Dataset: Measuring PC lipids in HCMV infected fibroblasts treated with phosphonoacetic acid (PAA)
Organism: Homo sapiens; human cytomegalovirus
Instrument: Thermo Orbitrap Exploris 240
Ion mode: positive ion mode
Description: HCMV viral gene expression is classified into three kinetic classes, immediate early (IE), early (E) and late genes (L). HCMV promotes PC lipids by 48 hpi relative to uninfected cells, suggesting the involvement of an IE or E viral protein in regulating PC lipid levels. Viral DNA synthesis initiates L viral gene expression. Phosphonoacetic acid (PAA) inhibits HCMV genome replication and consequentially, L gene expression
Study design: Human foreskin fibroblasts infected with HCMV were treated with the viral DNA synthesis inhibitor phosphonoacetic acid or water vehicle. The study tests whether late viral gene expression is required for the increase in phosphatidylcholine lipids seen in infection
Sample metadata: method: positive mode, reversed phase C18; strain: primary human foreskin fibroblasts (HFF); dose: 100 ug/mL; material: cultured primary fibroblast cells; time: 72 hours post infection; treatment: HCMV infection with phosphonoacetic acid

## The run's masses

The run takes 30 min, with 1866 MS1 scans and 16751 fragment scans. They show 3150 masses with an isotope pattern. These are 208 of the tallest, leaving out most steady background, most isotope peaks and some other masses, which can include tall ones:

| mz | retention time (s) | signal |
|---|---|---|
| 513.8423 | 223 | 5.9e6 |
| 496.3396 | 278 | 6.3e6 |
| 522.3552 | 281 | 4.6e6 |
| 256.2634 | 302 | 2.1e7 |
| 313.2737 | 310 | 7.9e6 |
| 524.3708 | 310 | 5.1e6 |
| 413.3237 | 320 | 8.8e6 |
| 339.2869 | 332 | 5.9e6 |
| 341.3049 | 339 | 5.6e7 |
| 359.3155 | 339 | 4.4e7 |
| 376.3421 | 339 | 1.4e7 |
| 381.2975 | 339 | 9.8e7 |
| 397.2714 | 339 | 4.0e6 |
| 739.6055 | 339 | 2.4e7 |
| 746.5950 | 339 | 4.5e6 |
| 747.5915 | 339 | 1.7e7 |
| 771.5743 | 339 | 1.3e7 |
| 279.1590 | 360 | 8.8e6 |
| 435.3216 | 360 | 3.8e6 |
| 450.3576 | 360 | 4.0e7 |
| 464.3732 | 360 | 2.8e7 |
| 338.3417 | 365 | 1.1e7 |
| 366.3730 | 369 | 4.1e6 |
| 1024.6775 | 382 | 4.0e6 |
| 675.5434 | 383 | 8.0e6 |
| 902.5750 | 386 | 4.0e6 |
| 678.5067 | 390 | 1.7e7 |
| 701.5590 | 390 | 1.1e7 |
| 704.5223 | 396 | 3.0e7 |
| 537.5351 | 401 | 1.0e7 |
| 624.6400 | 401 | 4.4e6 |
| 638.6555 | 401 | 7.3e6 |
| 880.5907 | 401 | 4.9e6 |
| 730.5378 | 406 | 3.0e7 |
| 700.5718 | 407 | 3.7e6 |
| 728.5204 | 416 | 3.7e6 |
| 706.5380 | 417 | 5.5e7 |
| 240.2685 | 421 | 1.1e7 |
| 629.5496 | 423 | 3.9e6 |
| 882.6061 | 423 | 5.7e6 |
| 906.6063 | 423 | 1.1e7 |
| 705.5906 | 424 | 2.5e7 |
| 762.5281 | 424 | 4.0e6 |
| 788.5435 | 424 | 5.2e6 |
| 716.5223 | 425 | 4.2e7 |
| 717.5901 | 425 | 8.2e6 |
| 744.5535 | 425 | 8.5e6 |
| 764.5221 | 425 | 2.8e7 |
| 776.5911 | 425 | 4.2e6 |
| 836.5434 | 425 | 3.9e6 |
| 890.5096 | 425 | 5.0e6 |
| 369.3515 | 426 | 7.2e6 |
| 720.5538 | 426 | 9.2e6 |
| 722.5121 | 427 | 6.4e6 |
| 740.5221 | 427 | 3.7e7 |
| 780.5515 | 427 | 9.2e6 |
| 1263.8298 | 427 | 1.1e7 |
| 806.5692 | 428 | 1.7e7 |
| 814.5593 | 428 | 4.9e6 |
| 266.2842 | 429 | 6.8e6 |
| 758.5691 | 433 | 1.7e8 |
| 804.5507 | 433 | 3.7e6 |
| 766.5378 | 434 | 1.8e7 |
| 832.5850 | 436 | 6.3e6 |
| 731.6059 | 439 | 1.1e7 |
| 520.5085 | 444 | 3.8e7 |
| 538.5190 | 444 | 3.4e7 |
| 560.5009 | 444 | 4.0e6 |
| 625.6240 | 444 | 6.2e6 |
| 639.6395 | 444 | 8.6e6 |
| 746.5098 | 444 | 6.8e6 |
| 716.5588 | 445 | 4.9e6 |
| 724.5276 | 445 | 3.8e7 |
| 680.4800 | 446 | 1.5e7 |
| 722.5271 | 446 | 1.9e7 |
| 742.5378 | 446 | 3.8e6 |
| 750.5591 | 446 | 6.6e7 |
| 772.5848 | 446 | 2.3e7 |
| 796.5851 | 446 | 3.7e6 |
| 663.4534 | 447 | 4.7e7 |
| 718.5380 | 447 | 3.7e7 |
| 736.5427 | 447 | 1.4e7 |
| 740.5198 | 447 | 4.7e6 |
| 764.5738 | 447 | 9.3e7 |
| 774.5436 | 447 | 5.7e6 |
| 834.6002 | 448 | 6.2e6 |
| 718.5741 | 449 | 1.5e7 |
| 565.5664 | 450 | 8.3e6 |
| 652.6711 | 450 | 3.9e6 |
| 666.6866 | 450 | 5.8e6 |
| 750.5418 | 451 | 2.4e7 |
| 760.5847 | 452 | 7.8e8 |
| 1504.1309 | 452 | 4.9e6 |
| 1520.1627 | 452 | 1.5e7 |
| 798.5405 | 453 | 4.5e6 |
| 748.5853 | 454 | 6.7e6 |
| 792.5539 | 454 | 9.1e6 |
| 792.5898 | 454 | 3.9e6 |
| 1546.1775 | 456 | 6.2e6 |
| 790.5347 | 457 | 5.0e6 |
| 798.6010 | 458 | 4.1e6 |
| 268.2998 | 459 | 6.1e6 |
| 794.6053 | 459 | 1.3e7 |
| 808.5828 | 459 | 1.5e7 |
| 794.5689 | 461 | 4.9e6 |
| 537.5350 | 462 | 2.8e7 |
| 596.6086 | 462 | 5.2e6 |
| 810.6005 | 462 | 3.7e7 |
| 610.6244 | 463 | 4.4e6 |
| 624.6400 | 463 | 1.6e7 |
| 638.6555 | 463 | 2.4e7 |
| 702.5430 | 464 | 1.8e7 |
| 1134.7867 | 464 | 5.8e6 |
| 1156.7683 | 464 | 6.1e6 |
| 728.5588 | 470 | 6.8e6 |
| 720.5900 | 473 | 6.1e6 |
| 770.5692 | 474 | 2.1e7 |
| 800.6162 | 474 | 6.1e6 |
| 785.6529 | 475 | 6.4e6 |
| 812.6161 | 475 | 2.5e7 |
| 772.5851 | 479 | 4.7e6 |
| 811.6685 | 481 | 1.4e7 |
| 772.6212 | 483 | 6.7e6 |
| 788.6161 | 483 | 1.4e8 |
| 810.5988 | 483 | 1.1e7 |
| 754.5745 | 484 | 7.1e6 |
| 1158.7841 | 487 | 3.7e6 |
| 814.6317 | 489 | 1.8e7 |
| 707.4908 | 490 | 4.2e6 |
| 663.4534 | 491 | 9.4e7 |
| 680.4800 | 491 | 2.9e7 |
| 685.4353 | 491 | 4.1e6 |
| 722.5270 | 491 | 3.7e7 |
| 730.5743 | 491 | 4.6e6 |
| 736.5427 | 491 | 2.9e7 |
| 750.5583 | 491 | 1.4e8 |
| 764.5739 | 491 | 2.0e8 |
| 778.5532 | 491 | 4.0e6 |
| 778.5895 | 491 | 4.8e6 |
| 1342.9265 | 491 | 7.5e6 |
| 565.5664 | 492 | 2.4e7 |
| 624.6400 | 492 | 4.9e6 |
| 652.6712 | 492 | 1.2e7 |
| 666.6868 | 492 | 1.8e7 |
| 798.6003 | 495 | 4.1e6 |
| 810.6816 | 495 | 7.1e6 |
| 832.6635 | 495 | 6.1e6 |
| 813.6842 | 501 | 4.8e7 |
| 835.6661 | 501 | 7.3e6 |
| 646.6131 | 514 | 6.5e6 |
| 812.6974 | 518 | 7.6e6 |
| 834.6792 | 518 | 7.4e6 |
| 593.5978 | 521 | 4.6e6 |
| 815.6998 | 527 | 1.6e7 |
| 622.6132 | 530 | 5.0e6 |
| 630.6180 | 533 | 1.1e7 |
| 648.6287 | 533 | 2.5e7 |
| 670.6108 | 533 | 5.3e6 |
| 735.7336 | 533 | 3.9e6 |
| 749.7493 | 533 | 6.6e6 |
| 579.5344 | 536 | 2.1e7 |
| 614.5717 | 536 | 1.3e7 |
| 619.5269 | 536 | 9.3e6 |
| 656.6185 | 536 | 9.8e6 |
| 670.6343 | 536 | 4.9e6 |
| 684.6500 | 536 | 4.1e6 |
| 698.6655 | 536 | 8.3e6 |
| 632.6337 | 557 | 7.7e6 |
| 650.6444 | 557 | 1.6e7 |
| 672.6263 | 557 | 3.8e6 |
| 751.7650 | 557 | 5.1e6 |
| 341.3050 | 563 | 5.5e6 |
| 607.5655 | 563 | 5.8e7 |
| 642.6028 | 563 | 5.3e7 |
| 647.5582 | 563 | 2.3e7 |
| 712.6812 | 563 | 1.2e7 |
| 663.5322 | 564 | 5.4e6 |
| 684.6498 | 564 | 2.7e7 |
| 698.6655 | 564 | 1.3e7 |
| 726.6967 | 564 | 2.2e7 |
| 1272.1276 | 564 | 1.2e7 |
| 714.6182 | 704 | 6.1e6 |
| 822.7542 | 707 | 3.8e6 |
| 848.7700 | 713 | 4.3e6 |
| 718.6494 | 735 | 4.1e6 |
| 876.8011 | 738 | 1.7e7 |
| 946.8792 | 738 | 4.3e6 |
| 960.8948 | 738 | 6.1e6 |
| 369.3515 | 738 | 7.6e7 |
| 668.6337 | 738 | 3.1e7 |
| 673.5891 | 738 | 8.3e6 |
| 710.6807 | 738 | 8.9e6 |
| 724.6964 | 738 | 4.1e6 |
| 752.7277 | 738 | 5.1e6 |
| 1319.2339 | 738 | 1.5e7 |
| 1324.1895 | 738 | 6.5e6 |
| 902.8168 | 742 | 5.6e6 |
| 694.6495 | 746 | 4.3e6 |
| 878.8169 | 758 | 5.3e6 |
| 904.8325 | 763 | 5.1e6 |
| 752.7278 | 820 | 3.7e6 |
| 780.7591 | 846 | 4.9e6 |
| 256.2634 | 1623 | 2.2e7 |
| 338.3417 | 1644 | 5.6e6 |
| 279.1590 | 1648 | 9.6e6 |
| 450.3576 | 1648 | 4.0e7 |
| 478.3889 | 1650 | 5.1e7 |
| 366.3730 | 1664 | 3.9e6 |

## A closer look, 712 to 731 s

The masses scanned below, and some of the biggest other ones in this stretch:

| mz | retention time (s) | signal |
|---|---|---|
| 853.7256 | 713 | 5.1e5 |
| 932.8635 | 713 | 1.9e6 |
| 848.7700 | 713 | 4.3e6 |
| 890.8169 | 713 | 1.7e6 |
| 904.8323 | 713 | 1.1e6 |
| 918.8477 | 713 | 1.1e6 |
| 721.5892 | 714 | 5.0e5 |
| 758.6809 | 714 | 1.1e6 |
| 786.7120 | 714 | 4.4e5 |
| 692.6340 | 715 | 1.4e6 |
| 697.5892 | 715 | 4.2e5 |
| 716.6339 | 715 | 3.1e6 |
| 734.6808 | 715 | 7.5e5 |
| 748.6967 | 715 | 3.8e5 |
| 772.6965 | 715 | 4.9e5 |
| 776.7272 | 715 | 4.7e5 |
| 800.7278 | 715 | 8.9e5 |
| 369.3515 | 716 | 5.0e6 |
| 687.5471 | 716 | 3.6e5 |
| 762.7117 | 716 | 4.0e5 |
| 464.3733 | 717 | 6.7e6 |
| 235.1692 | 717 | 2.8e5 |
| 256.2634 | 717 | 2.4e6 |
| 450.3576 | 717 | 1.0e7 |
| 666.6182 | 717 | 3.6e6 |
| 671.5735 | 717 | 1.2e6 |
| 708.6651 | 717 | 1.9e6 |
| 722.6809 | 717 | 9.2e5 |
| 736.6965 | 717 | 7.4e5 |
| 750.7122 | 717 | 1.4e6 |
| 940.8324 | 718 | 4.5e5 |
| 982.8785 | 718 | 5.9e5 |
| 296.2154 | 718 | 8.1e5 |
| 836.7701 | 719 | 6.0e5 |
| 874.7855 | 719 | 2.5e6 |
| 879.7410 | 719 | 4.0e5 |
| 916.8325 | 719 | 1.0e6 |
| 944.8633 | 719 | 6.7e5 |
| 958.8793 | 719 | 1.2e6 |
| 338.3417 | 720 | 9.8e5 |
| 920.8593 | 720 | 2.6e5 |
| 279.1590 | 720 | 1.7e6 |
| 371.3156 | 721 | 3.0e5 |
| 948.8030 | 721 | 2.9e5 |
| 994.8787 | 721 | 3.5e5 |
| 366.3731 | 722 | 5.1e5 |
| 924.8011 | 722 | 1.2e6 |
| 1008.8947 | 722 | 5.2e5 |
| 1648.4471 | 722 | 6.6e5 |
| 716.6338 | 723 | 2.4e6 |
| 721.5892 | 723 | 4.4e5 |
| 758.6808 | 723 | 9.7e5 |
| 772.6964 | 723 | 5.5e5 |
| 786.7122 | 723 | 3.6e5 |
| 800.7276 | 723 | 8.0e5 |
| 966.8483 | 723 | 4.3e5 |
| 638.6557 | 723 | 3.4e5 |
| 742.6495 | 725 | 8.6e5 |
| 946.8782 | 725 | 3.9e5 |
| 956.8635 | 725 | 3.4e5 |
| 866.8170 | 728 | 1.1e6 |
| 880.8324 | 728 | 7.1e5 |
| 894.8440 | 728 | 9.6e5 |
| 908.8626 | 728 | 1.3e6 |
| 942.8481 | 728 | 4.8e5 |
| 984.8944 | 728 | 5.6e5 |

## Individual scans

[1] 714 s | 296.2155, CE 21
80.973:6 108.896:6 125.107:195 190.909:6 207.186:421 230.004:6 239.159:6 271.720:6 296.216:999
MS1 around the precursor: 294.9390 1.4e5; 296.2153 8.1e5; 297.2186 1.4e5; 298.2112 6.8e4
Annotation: Best ion formula, uncertain: C16H30N3S+.
Peaks: m/z 296.216 C16H30N3S+ (precursor); m/z 207.186 C13H23N2+ (C3H7NS lost); m/z 125.107 C7H13N2+

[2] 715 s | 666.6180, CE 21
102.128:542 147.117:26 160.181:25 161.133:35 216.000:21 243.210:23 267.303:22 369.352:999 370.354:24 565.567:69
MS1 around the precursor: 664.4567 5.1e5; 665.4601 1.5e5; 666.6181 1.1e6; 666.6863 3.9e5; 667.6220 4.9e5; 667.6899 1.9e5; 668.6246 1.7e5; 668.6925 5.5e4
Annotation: Composition C45H80NO2+; not identified further. Likely class: Steroids and steroid derivatives.
Peaks: m/z 369.352 C27H45+

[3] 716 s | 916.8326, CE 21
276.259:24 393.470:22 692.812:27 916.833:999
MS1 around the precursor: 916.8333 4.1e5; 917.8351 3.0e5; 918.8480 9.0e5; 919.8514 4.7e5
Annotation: Best ion formula, uncertain: C58H110NO6+. A better scan would help confirm this.

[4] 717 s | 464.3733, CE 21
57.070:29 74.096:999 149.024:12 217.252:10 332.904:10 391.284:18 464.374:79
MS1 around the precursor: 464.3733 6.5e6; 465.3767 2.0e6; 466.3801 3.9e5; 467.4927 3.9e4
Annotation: Best ion formula, uncertain: C28H50NO4+.
Peaks: m/z 464.374 C28H50NO4+ (precursor); m/z 74.096 C4H12N+

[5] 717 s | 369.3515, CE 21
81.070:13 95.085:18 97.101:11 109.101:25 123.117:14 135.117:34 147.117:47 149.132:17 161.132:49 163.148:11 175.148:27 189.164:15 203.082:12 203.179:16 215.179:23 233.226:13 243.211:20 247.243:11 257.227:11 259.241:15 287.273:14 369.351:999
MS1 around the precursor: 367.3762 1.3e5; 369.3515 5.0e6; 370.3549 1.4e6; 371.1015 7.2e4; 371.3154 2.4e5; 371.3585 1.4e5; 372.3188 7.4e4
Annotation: Composition C27H45+; not identified further. Likely class: Steroids and steroid derivatives. May be an in-source fragment.
Peaks: m/z 369.351 C27H45+ (precursor); m/z 287.273 C21H35+ (C6H10 lost); m/z 259.241 C19H31+; m/z 257.227 C19H29+; m/z 247.243 C18H31+; m/z 243.211 C18H27+; m/z 233.226 C17H29+; m/z 215.179 C16H23+; m/z 203.179 C15H23+; m/z 189.164 C14H21+; m/z 175.148 C13H19+; m/z 163.148 C12H19+; m/z 161.132 C12H17+; m/z 149.132 C11H17+; m/z 147.117 C11H15+; m/z 135.117 C10H15+; m/z 123.117 C9H15+; m/z 109.101 C8H13+; m/z 97.101 C7H13+; m/z 95.085 C7H11+; m/z 81.070 C6H9+

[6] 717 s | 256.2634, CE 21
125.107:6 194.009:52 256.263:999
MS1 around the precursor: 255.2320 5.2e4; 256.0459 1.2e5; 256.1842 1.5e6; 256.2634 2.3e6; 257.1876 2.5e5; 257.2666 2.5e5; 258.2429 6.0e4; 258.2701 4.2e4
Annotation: Composition C16H34NO+; not identified further. May be an in-source fragment.

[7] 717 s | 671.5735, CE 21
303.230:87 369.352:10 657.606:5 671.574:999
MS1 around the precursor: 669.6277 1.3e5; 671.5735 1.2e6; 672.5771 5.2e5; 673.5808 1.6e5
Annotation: Elutes with scan 2, and together they fit one molecule, C45H76O2, as [M+NH4]+ there and [M+Na]+ here. Likely the lipid CE 18:2 (C45H76O2, [M+Na]+). This ion alone may not settle the call.
Peaks: m/z 671.574 C45H76NaO2+ (precursor); m/z 369.352 C27H45+; m/z 303.230 C18H32NaO2+

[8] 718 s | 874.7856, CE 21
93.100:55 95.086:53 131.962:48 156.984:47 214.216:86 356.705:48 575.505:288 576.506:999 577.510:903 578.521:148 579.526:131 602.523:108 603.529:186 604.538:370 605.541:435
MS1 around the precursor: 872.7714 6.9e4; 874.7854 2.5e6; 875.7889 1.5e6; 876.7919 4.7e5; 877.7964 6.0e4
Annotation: Composition C55H104NO6+; not identified further.

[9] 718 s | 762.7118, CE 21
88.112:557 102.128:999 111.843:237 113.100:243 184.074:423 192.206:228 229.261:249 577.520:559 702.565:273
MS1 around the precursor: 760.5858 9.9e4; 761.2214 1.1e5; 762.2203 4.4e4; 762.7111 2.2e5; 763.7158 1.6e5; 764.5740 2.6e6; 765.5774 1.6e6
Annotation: No annotation.

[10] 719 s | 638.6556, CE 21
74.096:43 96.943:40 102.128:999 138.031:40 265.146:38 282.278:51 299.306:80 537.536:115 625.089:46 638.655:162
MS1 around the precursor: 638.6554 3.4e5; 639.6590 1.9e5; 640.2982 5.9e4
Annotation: Tentative formulas, best first: C40H84N3O2+, score 0.49.

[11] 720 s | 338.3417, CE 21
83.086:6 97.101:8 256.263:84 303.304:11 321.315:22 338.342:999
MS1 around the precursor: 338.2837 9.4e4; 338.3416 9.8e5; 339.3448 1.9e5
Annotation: C22H44NO+; most likely C22H43NO as [M+H]+. No structure assigned.
Ranked candidates for C22H43NO [M+H]+: N-cyclohexylhexadecanamide, CCCCCCCCCCCCCCCC(=O)NC1CCCCC1 (11%); not listed (89%)
Peaks: m/z 338.342 C22H44NO+ (precursor); m/z 321.315 C22H41O+ (NH3 lost); m/z 303.304 C22H39+ (H2O + NH3 lost); m/z 256.263 C16H34NO+ (C6H10 lost); m/z 97.101 C7H13+; m/z 83.086 C6H11+

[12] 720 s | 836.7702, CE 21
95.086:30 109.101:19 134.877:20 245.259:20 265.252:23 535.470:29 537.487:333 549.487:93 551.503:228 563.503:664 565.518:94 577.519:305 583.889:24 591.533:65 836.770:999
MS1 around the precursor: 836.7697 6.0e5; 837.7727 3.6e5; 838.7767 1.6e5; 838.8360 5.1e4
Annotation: Level 3: TG 49:1 | C52H98O6 | [M+NH4]+.
Peaks: m/z 836.770 C52H102NO6+ (precursor); m/z 591.533 C38H71O4+; m/z 577.519 C37H69O4+; m/z 565.518 C36H69O4+; m/z 563.503 C36H67O4+; m/z 551.503 C35H67O4+; m/z 549.487 C35H65O4+; m/z 537.487 C34H65O4+; m/z 95.086 C7H11+

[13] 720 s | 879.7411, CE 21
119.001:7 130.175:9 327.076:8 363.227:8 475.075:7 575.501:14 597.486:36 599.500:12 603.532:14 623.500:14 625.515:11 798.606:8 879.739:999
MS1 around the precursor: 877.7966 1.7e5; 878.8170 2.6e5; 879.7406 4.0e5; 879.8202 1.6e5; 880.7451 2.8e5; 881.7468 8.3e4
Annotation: C55H100NaO6+; most likely C55H100O6 as [M+Na]+. No structure assigned.
Peaks: m/z 879.739 C55H100NaO6+ (precursor); m/z 625.515 C39H70NaO4+; m/z 623.500 C39H68NaO4+; m/z 603.532 C37H72NaO4+; m/z 599.500 C37H68NaO4+; m/z 597.486 C37H66NaO4+; m/z 575.501 C35H68NaO4+

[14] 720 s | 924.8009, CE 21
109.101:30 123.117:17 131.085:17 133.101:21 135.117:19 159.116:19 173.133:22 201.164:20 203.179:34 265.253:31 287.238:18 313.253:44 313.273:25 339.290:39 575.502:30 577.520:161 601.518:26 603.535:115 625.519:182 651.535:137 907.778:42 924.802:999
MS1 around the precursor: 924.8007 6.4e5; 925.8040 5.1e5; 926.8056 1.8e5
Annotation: Lipid: TG 56:6 (C59H102O6, [M+NH4]+).
Peaks: m/z 924.802 C59H106NO6+ (precursor); m/z 651.535 C43H71O4+; m/z 625.519 C41H69O4+; m/z 603.535 C39H71O4+; m/z 601.518 C39H69O4+; m/z 577.520 C37H69O4+; m/z 575.502 C37H67O4+; m/z 339.290 C21H39O3+; m/z 313.273 C19H37O3+; m/z 313.253 C22H33O+; m/z 287.238 C20H31O+; m/z 265.253 C18H33O+; m/z 203.179 C15H23+; m/z 201.164 C15H21+; m/z 173.133 C13H17+; m/z 159.116 C12H15+; m/z 135.117 C10H15+; m/z 133.101 C10H13+; m/z 131.085 C10H11+; m/z 123.117 C9H15+; m/z 109.101 C8H13+

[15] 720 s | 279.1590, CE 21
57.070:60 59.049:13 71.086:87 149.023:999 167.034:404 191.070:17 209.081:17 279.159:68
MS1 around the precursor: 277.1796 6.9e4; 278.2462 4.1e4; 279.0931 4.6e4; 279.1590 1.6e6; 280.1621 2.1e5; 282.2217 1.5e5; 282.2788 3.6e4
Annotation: Tentatively MEHP, CCCCC(CC)COC(=O)c1ccccc1C(=O)O (C16H22O4, [M+H]+). Likely class: Benzene and substituted derivatives.
Ranked candidates for C16H22O4 [M+H]+: MEHP, CCCCC(CC)COC(=O)c1ccccc1C(=O)O (67%); Octyl hydrogen phthalate, CCCCCCCCOC(=O)c1ccccc1C(=O)O (4%); not listed (29%)
Peaks: m/z 279.159 C16H23O4+ (precursor); m/z 167.034 C8H7O4+; m/z 149.023 C8H5O3+; m/z 71.086 C5H11+; m/z 57.070 C4H9+

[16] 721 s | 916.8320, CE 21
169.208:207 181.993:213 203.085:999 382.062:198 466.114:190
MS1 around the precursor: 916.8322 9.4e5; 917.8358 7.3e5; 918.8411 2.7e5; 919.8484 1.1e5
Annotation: Best ion formula, uncertain: C58H110NO6+.
Peaks: m/z 203.085 C16H11+

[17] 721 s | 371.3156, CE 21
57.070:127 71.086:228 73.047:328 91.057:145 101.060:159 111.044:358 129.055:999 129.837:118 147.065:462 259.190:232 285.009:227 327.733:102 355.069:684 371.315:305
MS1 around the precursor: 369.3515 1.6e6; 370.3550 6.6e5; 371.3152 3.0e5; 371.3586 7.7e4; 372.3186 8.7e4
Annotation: [M+H]+ of C22H42O4, probably Di(2-ethylhexyl) adipate, CCCCC(CC)COC(=O)CCCCC(=O)OCC(CC)CCCC. Likely class: Fatty Acyls.
Ranked candidates for C22H42O4 [M+H]+: Di(2-ethylhexyl) adipate, CCCCC(CC)COC(=O)CCCCC(=O)OCC(CC)CCCC (90%); Dioctyl adipate, CCCCCCCCOC(=O)CCCCC(=O)OCCCCCCCC (3%); not listed (7%)
Peaks: m/z 371.315 C22H43O4+ (precursor); m/z 259.190 C14H27O4+ (piece *OC(=O)CCCCC(=O)OCC(CC)CCCC); m/z 147.065 C6H11O4+; m/z 129.055 C6H9O3+; m/z 111.044 C6H7O2+; m/z 101.060 C5H9O2+; m/z 71.086 C5H11+; m/z 57.070 C4H9+ (piece *CCCC)

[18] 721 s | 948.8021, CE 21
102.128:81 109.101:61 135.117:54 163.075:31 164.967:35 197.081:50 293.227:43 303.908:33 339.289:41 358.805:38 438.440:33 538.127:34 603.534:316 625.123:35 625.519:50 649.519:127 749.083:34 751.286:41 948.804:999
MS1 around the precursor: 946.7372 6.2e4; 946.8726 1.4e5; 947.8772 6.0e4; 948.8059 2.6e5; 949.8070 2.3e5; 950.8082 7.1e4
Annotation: Composition C61H106NO6+; not identified further. Likely class: Glycerolipids.
Peaks: m/z 948.804 C61H106NO6+ (precursor); m/z 649.519 C43H69O4+; m/z 625.519 C41H69O4+; m/z 603.534 C39H71O4+; m/z 339.289 C21H39O3+; m/z 293.227 C22H29+; m/z 197.081 C10H13O4+; m/z 163.075 C10H11O2+; m/z 135.117 C10H15+; m/z 109.101 C8H13+

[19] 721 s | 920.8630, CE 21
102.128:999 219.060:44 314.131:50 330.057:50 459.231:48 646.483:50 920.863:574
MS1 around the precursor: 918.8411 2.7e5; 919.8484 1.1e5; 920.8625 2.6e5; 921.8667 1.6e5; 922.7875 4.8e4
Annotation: Best ion formula, uncertain: C58H114NO6+.

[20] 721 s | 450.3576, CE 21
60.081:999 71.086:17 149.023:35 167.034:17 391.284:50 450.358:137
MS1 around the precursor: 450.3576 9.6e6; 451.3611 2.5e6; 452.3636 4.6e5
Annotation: Composition C27H48NO4+; not identified further.
Peaks: m/z 450.358 C27H48NO4+ (precursor); m/z 391.284 C24H39O4+ (C3H9N lost); m/z 60.081 C3H10N+

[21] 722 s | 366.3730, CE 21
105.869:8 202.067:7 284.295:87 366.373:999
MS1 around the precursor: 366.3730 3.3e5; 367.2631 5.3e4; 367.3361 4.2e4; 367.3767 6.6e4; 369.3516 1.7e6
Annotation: Composition C24H48NO+; not identified further.
Peaks: m/z 366.373 C24H48NO+ (precursor); m/z 284.295 C18H38NO+ (C6H10 lost)

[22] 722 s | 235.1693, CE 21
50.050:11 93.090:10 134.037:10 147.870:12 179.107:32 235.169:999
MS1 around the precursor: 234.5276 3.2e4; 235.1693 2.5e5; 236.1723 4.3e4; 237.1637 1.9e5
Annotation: Best ion formula, uncertain: C15H23O2+.

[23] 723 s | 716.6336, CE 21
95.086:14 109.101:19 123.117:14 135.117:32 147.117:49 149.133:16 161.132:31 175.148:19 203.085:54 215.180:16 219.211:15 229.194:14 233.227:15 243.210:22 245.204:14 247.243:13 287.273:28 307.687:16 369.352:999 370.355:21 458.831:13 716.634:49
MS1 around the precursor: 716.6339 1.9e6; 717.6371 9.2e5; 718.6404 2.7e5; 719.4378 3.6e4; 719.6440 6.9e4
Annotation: CE 22:5, C49H78O2, [M+NH4]+; cholesteryl ester by its class-specific fragments.
Peaks: m/z 716.634 C49H82NO2+ (precursor); m/z 369.352 C27H45+; m/z 203.085 C16H11+; m/z 147.117 C11H15+

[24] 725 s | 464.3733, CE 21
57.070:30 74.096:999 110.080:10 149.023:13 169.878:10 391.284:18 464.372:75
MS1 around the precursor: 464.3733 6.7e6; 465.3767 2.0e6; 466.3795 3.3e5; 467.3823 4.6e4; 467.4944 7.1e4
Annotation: Best ion formula, uncertain: C28H50NO4+.
Peaks: m/z 464.372 C28H50NO4+ (precursor); m/z 74.096 C4H12N+

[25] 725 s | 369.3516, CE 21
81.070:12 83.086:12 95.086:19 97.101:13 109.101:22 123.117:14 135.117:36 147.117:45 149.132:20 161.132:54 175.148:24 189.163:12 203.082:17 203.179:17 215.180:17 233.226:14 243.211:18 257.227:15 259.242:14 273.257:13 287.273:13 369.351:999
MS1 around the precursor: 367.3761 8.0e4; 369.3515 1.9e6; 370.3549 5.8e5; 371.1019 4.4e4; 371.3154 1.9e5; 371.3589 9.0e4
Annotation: Composition C27H45+; not identified further. Likely class: Steroids and steroid derivatives. May be an in-source fragment.
Peaks: m/z 369.351 C27H45+ (precursor); m/z 287.273 C21H35+ (C6H10 lost); m/z 273.257 C20H33+ (C7H12 lost); m/z 259.242 C19H31+; m/z 257.227 C19H29+; m/z 243.211 C18H27+; m/z 233.226 C17H29+; m/z 215.180 C16H23+; m/z 203.179 C15H23+; m/z 189.163 C14H21+; m/z 175.148 C13H19+; m/z 161.132 C12H17+; m/z 149.132 C11H17+; m/z 147.117 C11H15+; m/z 135.117 C10H15+; m/z 123.117 C9H15+; m/z 109.101 C8H13+; m/z 97.101 C7H13+; m/z 95.086 C7H11+; m/z 83.086 C6H11+; m/z 81.070 C6H9+

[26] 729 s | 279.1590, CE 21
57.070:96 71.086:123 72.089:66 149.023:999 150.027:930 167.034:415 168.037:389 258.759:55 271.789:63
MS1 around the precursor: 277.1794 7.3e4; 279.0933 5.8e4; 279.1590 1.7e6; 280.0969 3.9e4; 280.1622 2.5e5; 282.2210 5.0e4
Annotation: C16H23O4+; most likely C16H22O4 as [M+H]+. No structure assigned. Likely class: Benzene and substituted derivatives.
Peaks: m/z 167.034 C8H7O4+; m/z 149.023 C8H5O3+; m/z 71.086 C5H11+; m/z 57.070 C4H9+

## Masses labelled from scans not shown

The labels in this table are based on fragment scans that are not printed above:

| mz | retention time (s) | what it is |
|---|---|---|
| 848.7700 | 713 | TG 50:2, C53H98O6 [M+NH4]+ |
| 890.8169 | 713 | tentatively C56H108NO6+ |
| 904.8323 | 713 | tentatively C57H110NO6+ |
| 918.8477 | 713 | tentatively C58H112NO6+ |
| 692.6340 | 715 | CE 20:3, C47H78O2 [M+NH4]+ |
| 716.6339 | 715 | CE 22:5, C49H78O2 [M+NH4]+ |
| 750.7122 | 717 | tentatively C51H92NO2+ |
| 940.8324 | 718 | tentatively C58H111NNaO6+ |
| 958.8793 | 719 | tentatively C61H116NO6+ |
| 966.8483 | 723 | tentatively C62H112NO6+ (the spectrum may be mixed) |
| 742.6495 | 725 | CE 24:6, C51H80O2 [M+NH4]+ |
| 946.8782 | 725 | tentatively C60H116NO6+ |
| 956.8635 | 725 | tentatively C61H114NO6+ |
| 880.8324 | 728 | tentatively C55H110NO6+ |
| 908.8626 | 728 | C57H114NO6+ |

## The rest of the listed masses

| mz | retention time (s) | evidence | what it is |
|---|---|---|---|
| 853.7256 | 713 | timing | probably [M+Na]+ of the molecule that gives 848.7700 (TG 50:2) |
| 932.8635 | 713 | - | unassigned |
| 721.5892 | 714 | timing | probably [M+Na]+ of the molecule that gives 716.6339 (CE 22:5) |
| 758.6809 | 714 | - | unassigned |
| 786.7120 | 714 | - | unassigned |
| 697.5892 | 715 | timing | probably [M+Na]+ of the molecule that gives 692.6340 (CE 20:3) |
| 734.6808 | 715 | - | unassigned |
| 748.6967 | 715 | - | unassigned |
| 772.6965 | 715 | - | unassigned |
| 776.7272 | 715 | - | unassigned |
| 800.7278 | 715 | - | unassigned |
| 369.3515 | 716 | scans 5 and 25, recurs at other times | C27H45+ (perhaps background, or a peak's tail) |
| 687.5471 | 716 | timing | probably [M+K]+ of the molecule that gives 671.5735 (likely CE 18:2) |
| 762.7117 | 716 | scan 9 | unassigned |
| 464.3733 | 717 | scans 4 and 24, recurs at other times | tentatively C28H50NO4+ (perhaps background, or a peak's tail) |
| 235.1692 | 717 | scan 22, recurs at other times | tentatively C15H23O2+ (perhaps background, or a peak's tail) |
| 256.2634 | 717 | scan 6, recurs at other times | probably C16H34NO+ (perhaps background, or a peak's tail) |
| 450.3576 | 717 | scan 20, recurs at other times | C27H48NO4+ (perhaps background, or a peak's tail) |
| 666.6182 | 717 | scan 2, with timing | probably [M+NH4]+ of the molecule that gives 671.5735 (likely CE 18:2) |
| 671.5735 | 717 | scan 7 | likely CE 18:2, C45H76O2 [M+Na]+ |
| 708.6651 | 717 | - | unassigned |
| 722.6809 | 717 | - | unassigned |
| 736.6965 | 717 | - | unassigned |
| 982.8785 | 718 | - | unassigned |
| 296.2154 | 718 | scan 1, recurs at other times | tentatively C16H30N3S+ (perhaps background, or a peak's tail) |
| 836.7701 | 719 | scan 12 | TG 49:1, C52H98O6 [M+NH4]+ |
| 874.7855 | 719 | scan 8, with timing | probably [M+NH4]+ of the molecule that gives 879.7410 (C55H100O6) |
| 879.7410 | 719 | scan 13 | probably C55H100O6 [M+Na]+ |
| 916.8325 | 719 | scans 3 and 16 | tentatively C58H110NO6+ |
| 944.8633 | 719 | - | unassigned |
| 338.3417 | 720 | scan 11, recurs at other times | probably C22H43NO [M+H]+ (perhaps background, or a peak's tail) |
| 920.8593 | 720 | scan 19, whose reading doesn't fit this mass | unassigned |
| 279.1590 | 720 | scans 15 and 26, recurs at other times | tentatively MEHP, C16H22O4 [M+H]+, usually a lab contaminant (perhaps background, or a peak's tail) |
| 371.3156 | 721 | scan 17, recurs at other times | likely Di(2-ethylhexyl) adipate, C22H42O4 [M+H]+, usually a lab contaminant (perhaps background, or a peak's tail) |
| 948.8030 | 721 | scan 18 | C61H106NO6+ |
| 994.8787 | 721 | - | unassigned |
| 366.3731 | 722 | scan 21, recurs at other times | C24H48NO+ (perhaps background, or a peak's tail) |
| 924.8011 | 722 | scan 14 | TG 56:6, C59H102O6 [M+NH4]+ |
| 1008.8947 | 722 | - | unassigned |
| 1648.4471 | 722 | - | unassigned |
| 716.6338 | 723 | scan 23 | CE 22:5, C49H78O2 [M+NH4]+ |
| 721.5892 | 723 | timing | probably [M+Na]+ of the molecule that gives 716.6338 (CE 22:5) |
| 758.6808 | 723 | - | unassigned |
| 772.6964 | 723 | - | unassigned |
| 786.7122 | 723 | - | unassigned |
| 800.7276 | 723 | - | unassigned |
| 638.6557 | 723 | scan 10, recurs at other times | unassigned (perhaps background, or a peak's tail) |
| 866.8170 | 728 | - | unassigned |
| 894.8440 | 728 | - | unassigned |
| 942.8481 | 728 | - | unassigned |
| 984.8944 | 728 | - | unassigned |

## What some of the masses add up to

- At 713 s, 2 masses probably come from one molecule, TG 50:2 (C53H98O6): 848.7700 [M+NH4]+ and 853.7256 [M+Na]+.
- At 715 s, 2 masses probably come from one molecule, CE 22:5 (C49H78O2): 716.6339 [M+NH4]+ and 721.5892 [M+Na]+.
- At 715 s, 2 masses probably come from one molecule, CE 20:3 (C47H78O2): 692.6340 [M+NH4]+ and 697.5892 [M+Na]+.
- At 717 s, 3 masses probably come from one molecule, likely CE 18:2 (C45H76O2): 671.5735 [M+Na]+, 666.6182 [M+NH4]+ and 687.5471 [M+K]+.
- At 719 s, 2 masses probably come from one molecule, C55H100O6: 879.7410 [M+Na]+ and 874.7855 [M+NH4]+.
- At 723 s, 2 masses probably come from one molecule, CE 22:5 (C49H78O2): 716.6338 [M+NH4]+ and 721.5892 [M+Na]+.